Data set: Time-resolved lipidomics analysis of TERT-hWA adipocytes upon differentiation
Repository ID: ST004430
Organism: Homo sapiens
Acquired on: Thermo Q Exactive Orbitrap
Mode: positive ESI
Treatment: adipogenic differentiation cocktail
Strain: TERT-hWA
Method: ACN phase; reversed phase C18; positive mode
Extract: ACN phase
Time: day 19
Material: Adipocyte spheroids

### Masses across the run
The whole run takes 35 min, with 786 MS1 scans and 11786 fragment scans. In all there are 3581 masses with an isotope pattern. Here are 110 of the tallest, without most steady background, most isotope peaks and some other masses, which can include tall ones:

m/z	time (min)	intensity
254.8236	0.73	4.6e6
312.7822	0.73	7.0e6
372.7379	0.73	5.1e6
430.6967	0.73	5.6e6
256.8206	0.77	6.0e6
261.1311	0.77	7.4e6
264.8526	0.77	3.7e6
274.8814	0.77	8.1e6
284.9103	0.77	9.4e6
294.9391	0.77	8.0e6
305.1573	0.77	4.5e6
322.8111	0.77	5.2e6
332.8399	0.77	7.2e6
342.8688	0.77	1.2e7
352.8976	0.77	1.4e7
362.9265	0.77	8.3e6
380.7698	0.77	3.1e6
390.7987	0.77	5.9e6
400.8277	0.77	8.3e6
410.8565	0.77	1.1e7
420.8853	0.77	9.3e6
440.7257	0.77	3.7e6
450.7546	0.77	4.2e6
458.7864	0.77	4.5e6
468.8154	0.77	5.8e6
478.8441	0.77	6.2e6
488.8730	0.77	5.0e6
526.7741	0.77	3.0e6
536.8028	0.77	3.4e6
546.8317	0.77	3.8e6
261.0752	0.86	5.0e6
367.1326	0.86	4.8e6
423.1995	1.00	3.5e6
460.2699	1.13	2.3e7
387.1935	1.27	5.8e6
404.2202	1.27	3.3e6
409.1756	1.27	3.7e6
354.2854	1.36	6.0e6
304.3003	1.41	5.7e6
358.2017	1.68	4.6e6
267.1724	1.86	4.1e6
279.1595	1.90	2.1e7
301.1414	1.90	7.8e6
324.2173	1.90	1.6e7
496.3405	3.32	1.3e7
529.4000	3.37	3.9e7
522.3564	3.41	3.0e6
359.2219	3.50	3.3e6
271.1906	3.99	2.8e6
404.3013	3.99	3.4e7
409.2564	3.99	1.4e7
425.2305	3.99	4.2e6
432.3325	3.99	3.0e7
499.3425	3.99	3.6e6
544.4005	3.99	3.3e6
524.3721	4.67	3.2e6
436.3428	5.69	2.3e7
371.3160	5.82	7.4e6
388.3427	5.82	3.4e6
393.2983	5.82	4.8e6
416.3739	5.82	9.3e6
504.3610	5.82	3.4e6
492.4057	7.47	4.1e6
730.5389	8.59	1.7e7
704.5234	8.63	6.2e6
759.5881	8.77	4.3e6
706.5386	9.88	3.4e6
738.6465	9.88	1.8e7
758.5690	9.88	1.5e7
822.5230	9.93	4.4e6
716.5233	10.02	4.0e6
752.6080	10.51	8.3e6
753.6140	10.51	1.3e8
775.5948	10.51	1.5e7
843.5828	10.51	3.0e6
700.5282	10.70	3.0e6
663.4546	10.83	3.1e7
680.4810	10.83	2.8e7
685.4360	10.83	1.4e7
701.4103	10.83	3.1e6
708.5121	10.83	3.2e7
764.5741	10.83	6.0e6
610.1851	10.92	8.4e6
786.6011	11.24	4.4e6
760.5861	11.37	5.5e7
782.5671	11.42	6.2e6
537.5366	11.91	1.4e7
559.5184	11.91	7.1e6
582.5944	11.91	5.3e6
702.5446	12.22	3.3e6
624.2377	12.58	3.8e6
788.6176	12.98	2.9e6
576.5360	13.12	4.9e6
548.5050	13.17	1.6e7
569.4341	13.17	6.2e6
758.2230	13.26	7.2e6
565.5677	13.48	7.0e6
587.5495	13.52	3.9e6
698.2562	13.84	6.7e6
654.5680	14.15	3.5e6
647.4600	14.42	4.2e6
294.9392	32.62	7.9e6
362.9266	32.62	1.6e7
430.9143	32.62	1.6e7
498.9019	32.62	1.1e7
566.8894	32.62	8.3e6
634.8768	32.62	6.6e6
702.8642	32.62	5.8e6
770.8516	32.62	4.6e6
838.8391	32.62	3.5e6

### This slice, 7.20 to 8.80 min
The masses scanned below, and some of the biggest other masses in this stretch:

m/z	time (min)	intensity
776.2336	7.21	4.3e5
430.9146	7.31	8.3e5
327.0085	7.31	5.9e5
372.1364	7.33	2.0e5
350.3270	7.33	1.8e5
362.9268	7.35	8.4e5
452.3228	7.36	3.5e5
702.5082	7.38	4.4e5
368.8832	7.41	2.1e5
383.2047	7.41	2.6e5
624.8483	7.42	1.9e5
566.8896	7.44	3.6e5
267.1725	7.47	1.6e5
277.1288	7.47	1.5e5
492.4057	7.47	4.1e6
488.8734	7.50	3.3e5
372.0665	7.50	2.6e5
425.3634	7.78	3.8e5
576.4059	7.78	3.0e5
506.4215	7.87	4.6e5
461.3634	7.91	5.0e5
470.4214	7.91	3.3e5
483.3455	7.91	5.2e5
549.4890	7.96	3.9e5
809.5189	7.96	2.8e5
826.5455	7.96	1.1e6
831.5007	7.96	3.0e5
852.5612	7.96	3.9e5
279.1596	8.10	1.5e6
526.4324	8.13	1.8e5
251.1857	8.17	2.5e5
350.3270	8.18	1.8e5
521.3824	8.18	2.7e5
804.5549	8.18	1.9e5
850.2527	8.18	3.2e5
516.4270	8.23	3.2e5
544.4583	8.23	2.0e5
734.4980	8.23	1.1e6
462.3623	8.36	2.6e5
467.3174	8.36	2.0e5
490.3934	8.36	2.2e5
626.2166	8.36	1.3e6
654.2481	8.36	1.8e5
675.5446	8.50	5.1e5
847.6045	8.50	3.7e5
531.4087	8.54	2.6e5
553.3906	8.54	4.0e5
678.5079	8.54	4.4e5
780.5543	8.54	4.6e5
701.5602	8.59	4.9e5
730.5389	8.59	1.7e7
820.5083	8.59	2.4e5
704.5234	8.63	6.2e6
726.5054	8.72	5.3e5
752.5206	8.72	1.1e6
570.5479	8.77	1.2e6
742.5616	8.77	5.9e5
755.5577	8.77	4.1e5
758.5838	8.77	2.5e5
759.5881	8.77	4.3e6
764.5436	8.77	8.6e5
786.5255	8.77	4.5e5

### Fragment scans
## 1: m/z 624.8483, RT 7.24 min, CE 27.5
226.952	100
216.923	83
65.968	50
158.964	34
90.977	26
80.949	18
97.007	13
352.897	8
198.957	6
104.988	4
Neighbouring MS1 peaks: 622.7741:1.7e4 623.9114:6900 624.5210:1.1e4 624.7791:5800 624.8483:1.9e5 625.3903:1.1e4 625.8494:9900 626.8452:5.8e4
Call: Reads as inorganic or metal-containing ion.

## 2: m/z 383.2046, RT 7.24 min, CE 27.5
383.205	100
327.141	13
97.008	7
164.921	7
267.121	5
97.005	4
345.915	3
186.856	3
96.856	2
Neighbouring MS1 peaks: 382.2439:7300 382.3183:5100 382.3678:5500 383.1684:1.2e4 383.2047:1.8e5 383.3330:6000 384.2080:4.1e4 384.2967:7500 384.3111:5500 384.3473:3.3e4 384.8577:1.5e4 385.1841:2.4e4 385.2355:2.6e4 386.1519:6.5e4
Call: Ion formula C18H32NaO7+; adduct and structure open. A better scan would help confirm this.

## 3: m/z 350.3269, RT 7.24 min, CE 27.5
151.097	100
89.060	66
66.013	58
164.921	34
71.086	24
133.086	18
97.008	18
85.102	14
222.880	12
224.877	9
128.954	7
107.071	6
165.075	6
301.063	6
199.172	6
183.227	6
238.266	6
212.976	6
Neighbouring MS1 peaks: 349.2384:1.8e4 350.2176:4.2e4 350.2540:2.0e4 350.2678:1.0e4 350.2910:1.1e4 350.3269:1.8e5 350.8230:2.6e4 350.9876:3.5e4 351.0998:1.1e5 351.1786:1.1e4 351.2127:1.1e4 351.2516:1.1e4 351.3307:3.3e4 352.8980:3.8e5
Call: C19H44NO4+; most likely C19H40O4 as [M+NH4]+. No structure assigned. Likely class: Organooxygen compounds.
Peaks:
- 151.097 = C6H15O4+
- 107.071 = C4H11O3+
- 85.102 = C6H13+
- 71.086 = C5H11+
Chance of each structure for C19H40O4 [M+NH4]+:
- 2-[2-(2-tridecoxyethoxy)ethoxy]ethanol, CCCCCCCCCCCCCOCCOCCOCCO, p=0.49
- 2-[2-(2-tridecan-2-yloxyethoxy)ethoxy]ethanol, CCCCCCCCCCCC(C)OCCOCCOCCO, p=0.05
- not listed, p=0.46

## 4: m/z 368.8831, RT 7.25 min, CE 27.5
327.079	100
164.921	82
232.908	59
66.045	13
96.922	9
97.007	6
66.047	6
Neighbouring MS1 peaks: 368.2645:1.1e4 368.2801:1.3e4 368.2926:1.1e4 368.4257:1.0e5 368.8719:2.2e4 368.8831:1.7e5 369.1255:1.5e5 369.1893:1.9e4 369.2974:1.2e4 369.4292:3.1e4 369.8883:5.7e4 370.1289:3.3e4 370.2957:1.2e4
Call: Reads as inorganic or metal-containing ion. The spectrum may be mixed.

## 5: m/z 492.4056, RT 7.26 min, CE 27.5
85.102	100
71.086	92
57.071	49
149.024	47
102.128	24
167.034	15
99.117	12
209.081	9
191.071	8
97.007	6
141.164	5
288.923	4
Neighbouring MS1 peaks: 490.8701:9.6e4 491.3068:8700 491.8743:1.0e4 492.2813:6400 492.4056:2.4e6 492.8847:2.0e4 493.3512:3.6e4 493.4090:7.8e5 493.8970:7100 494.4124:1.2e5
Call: Tentative composition C30H54NO4+.
Peaks:
- 209.081 = C11H13O4+
- 191.071 = C11H11O3+
- 167.034 = C8H7O4+
- 149.024 = C8H5O3+
- 141.164 = C10H21+
- 99.117 = C7H15+
- 85.102 = C6H13+
- 71.086 = C5H11+
- 57.071 = C4H9+

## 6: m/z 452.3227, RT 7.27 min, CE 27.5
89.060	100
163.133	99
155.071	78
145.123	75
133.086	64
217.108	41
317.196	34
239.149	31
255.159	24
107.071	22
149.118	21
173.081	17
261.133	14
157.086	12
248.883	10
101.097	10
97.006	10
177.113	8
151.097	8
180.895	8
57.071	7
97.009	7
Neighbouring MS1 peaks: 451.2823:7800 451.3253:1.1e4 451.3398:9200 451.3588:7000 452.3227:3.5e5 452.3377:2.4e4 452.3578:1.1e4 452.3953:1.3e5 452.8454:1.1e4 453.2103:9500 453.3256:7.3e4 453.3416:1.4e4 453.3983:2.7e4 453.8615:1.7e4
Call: Likely Bis[2-(2-butoxyethoxy)ethyl] hexandioate, CCCCOCCOCCOC(=O)CCCCC(=O)OCCOCCOCCCC (C22H42O8, [M+NH4]+).
Peaks:
- 239.149 = C10H23O6+
- 217.108 = C10H17O5+
- 177.113 = C8H17O4+
- 173.081 = C8H13O4+
- 163.133 = C8H19O3+ (piece *OCCOCCOCCCC)
- 157.086 = C8H13O3+
- 155.071 = C8H11O3+
- 151.097 = C6H15O4+
- 149.118 = C7H17O3+
- 145.123 = C8H17O2+ (piece *CCOCCOCCCC)
- 133.086 = C6H13O3+
- 107.071 = C4H11O3+
- 101.097 = C6H13O+ (piece *CCOCCCC)
- 89.060 = C4H9O2+
- 57.071 = C4H9+ (piece *CCCC)
Chance of each structure for C22H42O8 [M+NH4]+:
- Bis[2-(2-butoxyethoxy)ethyl] hexandioate, CCCCOCCOCCOC(=O)CCCCC(=O)OCCOCCOCCCC, p=0.71
- not listed, p=0.29

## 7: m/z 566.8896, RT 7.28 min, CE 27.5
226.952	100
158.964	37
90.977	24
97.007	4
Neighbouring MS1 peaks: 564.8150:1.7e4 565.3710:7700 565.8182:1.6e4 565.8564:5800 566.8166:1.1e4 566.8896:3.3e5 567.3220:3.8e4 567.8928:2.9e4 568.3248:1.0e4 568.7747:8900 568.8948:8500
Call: Reads as salt cluster ion.

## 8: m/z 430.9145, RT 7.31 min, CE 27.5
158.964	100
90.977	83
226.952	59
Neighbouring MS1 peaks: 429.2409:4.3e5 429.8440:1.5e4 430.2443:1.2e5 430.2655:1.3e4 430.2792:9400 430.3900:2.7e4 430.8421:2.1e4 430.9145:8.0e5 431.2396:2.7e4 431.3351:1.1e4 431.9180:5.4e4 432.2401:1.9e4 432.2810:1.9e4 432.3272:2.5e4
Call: Reads as salt cluster ion.

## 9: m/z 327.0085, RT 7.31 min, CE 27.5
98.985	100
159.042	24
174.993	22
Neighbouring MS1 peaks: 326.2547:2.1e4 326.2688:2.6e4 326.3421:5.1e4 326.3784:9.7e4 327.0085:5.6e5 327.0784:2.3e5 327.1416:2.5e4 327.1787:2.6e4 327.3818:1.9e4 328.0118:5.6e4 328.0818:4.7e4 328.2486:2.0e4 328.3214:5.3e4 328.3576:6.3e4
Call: Tentative composition C9H19Cl3O4P+.

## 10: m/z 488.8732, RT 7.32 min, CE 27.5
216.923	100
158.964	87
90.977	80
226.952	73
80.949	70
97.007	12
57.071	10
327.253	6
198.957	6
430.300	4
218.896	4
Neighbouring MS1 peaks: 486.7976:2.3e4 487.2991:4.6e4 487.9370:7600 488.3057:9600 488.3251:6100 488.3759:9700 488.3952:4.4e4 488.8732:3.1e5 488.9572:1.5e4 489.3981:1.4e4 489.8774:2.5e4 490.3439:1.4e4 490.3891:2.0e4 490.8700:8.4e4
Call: Reads as inorganic or metal-containing ion.

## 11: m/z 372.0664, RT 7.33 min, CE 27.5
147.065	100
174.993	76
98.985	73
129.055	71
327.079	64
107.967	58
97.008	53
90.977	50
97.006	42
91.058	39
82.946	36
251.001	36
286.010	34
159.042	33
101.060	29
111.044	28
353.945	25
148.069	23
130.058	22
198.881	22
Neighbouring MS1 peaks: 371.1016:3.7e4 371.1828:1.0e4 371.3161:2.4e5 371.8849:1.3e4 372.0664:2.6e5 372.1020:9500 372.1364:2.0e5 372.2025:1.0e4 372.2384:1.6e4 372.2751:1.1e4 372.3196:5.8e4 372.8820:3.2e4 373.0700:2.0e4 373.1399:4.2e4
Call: By mass alone: 147.065 C6H11O4+, 129.055 C6H9O3+, 111.044 C6H7O2+, 101.060 C5H9O2+. The spectrum may be mixed.

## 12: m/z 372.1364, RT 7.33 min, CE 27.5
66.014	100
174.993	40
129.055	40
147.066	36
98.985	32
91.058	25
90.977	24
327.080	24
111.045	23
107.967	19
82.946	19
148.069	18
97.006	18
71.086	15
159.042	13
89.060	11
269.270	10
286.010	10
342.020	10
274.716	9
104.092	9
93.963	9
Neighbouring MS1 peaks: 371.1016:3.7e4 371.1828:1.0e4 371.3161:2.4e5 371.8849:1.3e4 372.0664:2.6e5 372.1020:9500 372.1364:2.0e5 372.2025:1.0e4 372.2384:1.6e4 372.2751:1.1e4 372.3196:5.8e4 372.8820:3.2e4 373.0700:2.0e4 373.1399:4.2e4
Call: By mass alone: 147.066 C6H11O4+, 129.055 C6H9O3+, 111.045 C6H7O2+, 89.060 C4H9O2+. The spectrum may be mixed.

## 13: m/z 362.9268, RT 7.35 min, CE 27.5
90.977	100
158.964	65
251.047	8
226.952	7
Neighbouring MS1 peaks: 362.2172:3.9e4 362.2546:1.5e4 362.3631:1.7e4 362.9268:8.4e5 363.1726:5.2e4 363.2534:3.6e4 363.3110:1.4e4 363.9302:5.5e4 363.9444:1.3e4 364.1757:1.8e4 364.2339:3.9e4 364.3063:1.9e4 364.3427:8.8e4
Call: Reads as salt cluster ion.

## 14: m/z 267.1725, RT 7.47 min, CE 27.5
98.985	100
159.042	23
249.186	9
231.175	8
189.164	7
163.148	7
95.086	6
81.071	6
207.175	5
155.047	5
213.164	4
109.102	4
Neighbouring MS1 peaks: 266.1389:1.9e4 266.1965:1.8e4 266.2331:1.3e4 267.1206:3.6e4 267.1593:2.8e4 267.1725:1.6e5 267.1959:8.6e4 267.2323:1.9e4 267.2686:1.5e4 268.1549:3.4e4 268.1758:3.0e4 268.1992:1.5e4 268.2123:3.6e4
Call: Likely Tributyl phosphate, CCCCOP(=O)(OCCCC)OCCCC (C12H27O4P, [M+H]+). A better scan would help confirm this. The spectrum may be mixed.
Peaks:
- 163.148 = C12H19+
- 155.047 = C4H12O4P+
- 109.102 = C8H13+
- 98.985 = H4O4P+
- 95.086 = C7H11+
- 81.071 = C6H9+
Chance of each structure for C12H27O4P [M+H]+:
- Tributyl phosphate, CCCCOP(=O)(OCCCC)OCCCC, p=0.76
- Triisobutyl phosphate, CC(C)COP(=O)(OCC(C)C)OCC(C)C, p=0.03
- not listed, p=0.21

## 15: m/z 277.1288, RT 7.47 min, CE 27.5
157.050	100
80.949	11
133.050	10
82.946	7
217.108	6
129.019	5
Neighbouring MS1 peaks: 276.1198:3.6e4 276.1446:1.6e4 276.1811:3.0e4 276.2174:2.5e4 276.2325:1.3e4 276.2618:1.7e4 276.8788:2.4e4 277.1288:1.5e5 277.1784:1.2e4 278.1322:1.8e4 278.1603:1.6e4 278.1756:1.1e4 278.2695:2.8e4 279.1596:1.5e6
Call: Likely Triethyl citrate, CCOC(=O)CC(O)(CC(=O)OCC)C(=O)OCC (C12H20O7, [M+H]+).
Peaks:
- 217.108 = C10H17O5+ (C2H4O2 lost)
- 157.050 = C7H9O4+
- 133.050 = C5H9O4+
- 129.019 = C5H5O4+
Chance of each structure for C12H20O7 [M+H]+:
- Triethyl citrate, CCOC(=O)CC(O)(CC(=O)OCC)C(=O)OCC, p=0.87
- not listed, p=0.13

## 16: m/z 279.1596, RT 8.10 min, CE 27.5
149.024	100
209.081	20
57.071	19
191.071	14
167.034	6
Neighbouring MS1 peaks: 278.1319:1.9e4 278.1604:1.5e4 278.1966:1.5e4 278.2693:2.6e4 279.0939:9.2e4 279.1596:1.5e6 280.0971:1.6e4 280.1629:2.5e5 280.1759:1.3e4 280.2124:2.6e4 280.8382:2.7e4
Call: C16H23O4+; most likely C16H22O4 as [M+H]+. No structure assigned.
Peaks:
- 209.081 = C11H13O4+ (C5H10 lost)
- 191.071 = C11H11O3+ (C5H12O lost)
- 167.034 = C8H7O4+
- 149.024 = C8H5O3+
- 57.071 = C4H9+
Chance of each structure for C16H22O4 [M+H]+:
- 2-O-pentan-2-yl 1-O-propyl benzene-1,2-dicarboxylate, CCCOC(=O)c1ccccc1C(=O)OC(C)CCC, p=0.06
- Dibutyl phthalate, CCCCOC(=O)c1ccccc1C(=O)OCCCC, p=0.04
- Diisobutyl phthalate, CC(C)COC(=O)c1ccccc1C(=O)OCC(C)C, p=0.03
- not listed, p=0.87

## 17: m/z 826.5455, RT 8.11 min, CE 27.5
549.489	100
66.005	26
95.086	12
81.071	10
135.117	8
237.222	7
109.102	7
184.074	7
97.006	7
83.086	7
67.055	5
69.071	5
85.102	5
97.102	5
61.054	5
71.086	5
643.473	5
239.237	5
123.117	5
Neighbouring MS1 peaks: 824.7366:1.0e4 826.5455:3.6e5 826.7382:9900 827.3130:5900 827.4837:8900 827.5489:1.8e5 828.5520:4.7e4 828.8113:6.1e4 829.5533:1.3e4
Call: PI 32:1, C41H77O13P, [M+NH4]+; phosphatidylinositol by its class-specific fragments.
Peaks:
- 643.473 = C36H68O7P+
- 549.489 = C35H65O4+
- 239.237 = C16H31O+
- 237.222 = C16H29O+
- 135.117 = C10H15+
- 123.117 = C9H15+
- 109.102 = C8H13+
- 97.102 = C7H13+
- 95.086 = C7H11+
- 85.102 = C6H13+
- 83.086 = C6H11+
- 81.071 = C6H9+
- 71.086 = C5H11+
- 69.071 = C5H9+
- 67.055 = C5H7+

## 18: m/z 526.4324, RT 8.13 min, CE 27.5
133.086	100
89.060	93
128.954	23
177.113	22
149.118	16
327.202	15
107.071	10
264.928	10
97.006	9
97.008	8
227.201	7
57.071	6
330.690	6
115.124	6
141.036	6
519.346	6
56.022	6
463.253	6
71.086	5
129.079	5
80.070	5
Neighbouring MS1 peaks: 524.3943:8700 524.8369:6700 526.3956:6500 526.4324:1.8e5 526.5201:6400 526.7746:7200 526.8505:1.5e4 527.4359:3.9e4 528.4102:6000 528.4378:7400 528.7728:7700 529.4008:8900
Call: C27H60NO8+; most likely C27H56O8 as [M+NH4]+. No structure assigned.
Peaks:
- 327.202 = C14H31O8+
- 227.201 = C14H27O2+
- 149.118 = C7H17O3+
- 107.071 = C4H11O3+
- 71.086 = C5H11+
- 57.071 = C4H9+
Chance of each structure for C27H56O8 [M+NH4]+:
- CCCCCCCCCCCCCOCCOCCOCCOCCOCCOCCOCCO, p=0.27
- CC(C)CCCCCCCCCCOCCOCCOCCOCCOCCOCCOCCO, p=0.07
- CCCCCCCCCCCC(C)OCCOCCOCCOCCOCCOCCOCCO (in silico), p=0.04
- not listed, p=0.62

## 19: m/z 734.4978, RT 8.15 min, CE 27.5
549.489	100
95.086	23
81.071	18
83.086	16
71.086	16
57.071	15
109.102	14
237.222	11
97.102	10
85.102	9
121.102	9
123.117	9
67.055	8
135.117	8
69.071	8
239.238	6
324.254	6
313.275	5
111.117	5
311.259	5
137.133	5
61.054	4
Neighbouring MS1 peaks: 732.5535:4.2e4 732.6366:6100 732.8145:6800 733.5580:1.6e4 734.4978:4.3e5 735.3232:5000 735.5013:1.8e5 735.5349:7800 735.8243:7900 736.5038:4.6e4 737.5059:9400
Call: Level 3: PS 32:1 | C38H72NO10P | [M+H]+.
Peaks:
- 549.489 = C35H65O4+
- 324.254 = C19H34NO3+
- 313.275 = C19H37O3+
- 311.259 = C19H35O3+
- 239.238 = C16H31O+
- 237.222 = C16H29O+
- 137.133 = C10H17+
- 135.117 = C10H15+
- 123.117 = C9H15+
- 121.102 = C9H13+
- 111.117 = C8H15+
- 109.102 = C8H13+
- 97.102 = C7H13+
- 95.086 = C7H11+
- 85.102 = C6H13+
- 83.086 = C6H11+
- 81.071 = C6H9+
- 71.086 = C5H11+
- 69.071 = C5H9+
- 67.055 = C5H7+
- 57.071 = C4H9+

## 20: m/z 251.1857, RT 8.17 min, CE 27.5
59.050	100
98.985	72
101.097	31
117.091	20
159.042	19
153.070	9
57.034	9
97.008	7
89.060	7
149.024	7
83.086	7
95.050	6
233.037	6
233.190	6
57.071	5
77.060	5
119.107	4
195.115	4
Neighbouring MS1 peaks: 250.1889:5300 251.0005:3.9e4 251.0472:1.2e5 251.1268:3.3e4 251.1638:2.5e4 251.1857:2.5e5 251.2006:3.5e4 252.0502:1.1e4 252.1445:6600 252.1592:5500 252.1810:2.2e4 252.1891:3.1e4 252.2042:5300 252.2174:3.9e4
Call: C12H27O5+; most likely C12H26O5 as [M+H]+. No structure assigned. Likely class: Organooxygen compounds.
Peaks:
- 119.107 = C6H15O2+
- 117.091 = C6H13O2+
- 101.097 = C6H13O+
- 95.050 = C6H7O+
- 89.060 = C4H9O2+
- 83.086 = C6H11+
- 77.060 = C3H9O2+
- 59.050 = C3H7O+
- 57.071 = C4H9+
- 57.034 = C3H5O+
Chance of each structure for C12H26O5 [M+H]+:
- Tetrapropylene glycol, CC(O)COC(C)COC(C)COC(C)CO, p=0.31
- 1-[2-[2-(2-hydroxypropoxy)propoxy]propoxy]propan-2-ol, CC(O)COCC(C)OCC(C)OCC(C)O, p=0.06
- 3-[3-[3-(3-hydroxypropoxy)propoxy]propoxy]propan-1-ol, OCCCOCCCOCCCOCCCO, p=0.05
- CC(O)COC(C)COCC(C)OCC(C)O, p=0.03
- not listed, p=0.55

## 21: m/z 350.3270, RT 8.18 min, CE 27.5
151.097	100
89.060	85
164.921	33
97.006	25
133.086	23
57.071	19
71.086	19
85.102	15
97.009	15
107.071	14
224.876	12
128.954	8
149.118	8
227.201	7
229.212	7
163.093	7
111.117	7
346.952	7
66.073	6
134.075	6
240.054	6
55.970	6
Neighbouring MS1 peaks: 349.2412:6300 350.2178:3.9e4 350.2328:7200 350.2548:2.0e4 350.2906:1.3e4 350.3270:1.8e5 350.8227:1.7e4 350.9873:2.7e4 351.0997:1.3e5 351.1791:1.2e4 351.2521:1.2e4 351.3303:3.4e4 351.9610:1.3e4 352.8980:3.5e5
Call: C19H44NO4+; most likely C19H40O4 as [M+NH4]+. No structure assigned.
Peaks:
- 151.097 = C6H15O4+
- 149.118 = C7H17O3+
- 111.117 = C8H15+
- 107.071 = C4H11O3+
- 85.102 = C6H13+
- 71.086 = C5H11+
- 57.071 = C4H9+
Chance of each structure for C19H40O4 [M+NH4]+:
- 2-[2-(2-tridecoxyethoxy)ethoxy]ethanol, CCCCCCCCCCCCCOCCOCCOCCO, p=0.49
- 2-[2-(2-tridecan-2-yloxyethoxy)ethoxy]ethanol, CCCCCCCCCCCC(C)OCCOCCOCCO, p=0.05
- not listed, p=0.46

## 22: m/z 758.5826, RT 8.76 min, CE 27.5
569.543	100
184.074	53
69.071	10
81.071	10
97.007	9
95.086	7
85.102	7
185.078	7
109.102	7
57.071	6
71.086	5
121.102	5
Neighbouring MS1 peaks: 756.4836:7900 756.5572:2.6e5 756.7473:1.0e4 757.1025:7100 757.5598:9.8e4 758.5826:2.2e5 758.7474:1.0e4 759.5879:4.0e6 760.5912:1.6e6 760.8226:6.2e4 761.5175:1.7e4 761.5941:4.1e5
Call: By mass alone: 109.102 C8H13+, 95.086 C7H11+, 85.102 C6H13+.

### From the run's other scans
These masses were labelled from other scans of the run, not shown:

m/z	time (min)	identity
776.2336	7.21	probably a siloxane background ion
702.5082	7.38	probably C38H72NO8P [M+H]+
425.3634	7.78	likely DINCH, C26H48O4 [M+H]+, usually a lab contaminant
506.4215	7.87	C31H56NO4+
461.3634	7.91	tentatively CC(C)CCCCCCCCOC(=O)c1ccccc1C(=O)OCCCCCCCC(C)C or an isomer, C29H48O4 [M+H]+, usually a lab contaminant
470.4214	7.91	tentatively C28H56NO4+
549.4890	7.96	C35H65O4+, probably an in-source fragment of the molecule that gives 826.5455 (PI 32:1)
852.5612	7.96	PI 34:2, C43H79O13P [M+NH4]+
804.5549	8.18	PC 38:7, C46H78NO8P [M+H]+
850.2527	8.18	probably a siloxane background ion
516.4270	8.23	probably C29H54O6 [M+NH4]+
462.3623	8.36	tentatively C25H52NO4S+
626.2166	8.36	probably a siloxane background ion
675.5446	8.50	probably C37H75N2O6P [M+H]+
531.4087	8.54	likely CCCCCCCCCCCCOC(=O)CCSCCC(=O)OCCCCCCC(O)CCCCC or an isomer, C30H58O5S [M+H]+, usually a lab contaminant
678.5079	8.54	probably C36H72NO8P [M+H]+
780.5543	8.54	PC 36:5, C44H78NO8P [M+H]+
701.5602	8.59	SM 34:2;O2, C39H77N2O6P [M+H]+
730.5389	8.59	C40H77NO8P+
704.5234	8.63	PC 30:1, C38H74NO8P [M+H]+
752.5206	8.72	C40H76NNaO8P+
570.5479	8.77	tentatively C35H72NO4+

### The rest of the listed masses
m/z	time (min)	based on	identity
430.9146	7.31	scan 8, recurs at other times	probably a salt cluster ion (perhaps background, or a peak's tail)
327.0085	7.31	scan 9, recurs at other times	tentatively C9H19Cl3O4P+ (perhaps background, or a peak's tail)
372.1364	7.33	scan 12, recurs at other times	unknown (perhaps background, or a peak's tail)
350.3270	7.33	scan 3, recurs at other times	probably C19H40O4 [M+NH4]+ (perhaps background, or a peak's tail)
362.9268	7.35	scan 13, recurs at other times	probably a salt cluster ion (perhaps background, or a peak's tail)
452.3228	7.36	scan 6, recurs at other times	likely Bis[2-(2-butoxyethoxy)ethyl] hexandioate, C22H42O8 [M+NH4]+, usually a lab contaminant (perhaps background, or a peak's tail)
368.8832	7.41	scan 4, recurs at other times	probably an inorganic or metal-containing ion (perhaps background, or a peak's tail)
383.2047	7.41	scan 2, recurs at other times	probably C18H32NaO7+ (perhaps background, or a peak's tail)
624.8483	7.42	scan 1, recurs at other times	probably an inorganic or metal-containing ion (perhaps background, or a peak's tail)
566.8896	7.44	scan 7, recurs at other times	probably a salt cluster ion (perhaps background, or a peak's tail)
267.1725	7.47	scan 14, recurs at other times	likely Tributyl phosphate, C12H27O4P [M+H]+ (the spectrum may be mixed), usually a lab contaminant (perhaps background, or a peak's tail)
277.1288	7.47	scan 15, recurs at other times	likely Triethyl citrate, C12H20O7 [M+H]+, usually a lab contaminant (perhaps background, or a peak's tail)
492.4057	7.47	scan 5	tentatively C30H54NO4+
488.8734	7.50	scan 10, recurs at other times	probably an inorganic or metal-containing ion (perhaps background, or a peak's tail)
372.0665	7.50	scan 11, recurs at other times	unknown (perhaps background, or a peak's tail)
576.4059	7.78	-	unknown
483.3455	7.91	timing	probably [M+Na]+ of the molecule that gives 461.3634 (C29H48O4), usually a lab contaminant
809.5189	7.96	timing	probably [M+H]+ of the molecule that gives 826.5455 (PI 32:1)
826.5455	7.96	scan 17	PI 32:1, C41H77O13P [M+NH4]+
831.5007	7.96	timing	probably [M+Na]+ of the molecule that gives 826.5455 (PI 32:1)
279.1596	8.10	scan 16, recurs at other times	probably C16H22O4 [M+H]+ (perhaps background, or a peak's tail)
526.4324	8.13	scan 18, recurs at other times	probably C27H56O8 [M+NH4]+ (perhaps background, or a peak's tail)
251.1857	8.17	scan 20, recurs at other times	probably C12H26O5 [M+H]+ (perhaps background, or a peak's tail)
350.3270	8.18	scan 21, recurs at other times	probably C19H40O4 [M+NH4]+ (perhaps background, or a peak's tail)
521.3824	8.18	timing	probably [M+Na]+ of the molecule that gives 516.4270 (C29H54O6)
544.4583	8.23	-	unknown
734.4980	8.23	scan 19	PS 32:1, C38H72NO10P [M+H]+
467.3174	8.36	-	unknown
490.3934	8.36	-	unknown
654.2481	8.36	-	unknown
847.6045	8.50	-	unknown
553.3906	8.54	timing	probably [M+Na]+ of the molecule that gives 531.4087 (likely CCCCCCCCCCCCOC(=O)CCSCCC(=O)OCCCCCCC(O)CCCCC or an isomer), usually a lab contaminant
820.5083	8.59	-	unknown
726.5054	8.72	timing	probably [M+Na]+ of the molecule that gives 704.5234 (PC 30:1)
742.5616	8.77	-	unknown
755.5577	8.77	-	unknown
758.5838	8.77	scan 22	unknown
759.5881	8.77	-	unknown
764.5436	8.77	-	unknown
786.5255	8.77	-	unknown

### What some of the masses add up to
- At 7.91 min, 2 masses probably come from one molecule, tentatively CC(C)CCCCCCCCOC(=O)c1ccccc1C(=O)OCCCCCCCC(C)C or an isomer (C29H48O4), usually a lab contaminant: 461.3634 [M+H]+ and 483.3455 [M+Na]+.
- At 7.96 min, 4 masses probably come from one molecule, PI 32:1 (C41H77O13P): 826.5455 [M+NH4]+, 809.5189 [M+H]+, 831.5007 [M+Na]+ and 549.4890 fragment.
- At 8.23 min, 2 masses probably come from one molecule, C29H54O6: 516.4270 [M+NH4]+ and 521.3824 [M+Na]+.
- At 8.54 min, 2 masses probably come from one molecule, likely CCCCCCCCCCCCOC(=O)CCSCCC(=O)OCCCCCCC(O)CCCCC or an isomer (C30H58O5S), usually a lab contaminant: 531.4087 [M+H]+ and 553.3906 [M+Na]+.
- At 8.63 min, 2 masses probably come from one molecule, PC 30:1 (C38H74NO8P): 704.5234 [M+H]+ and 726.5054 [M+Na]+.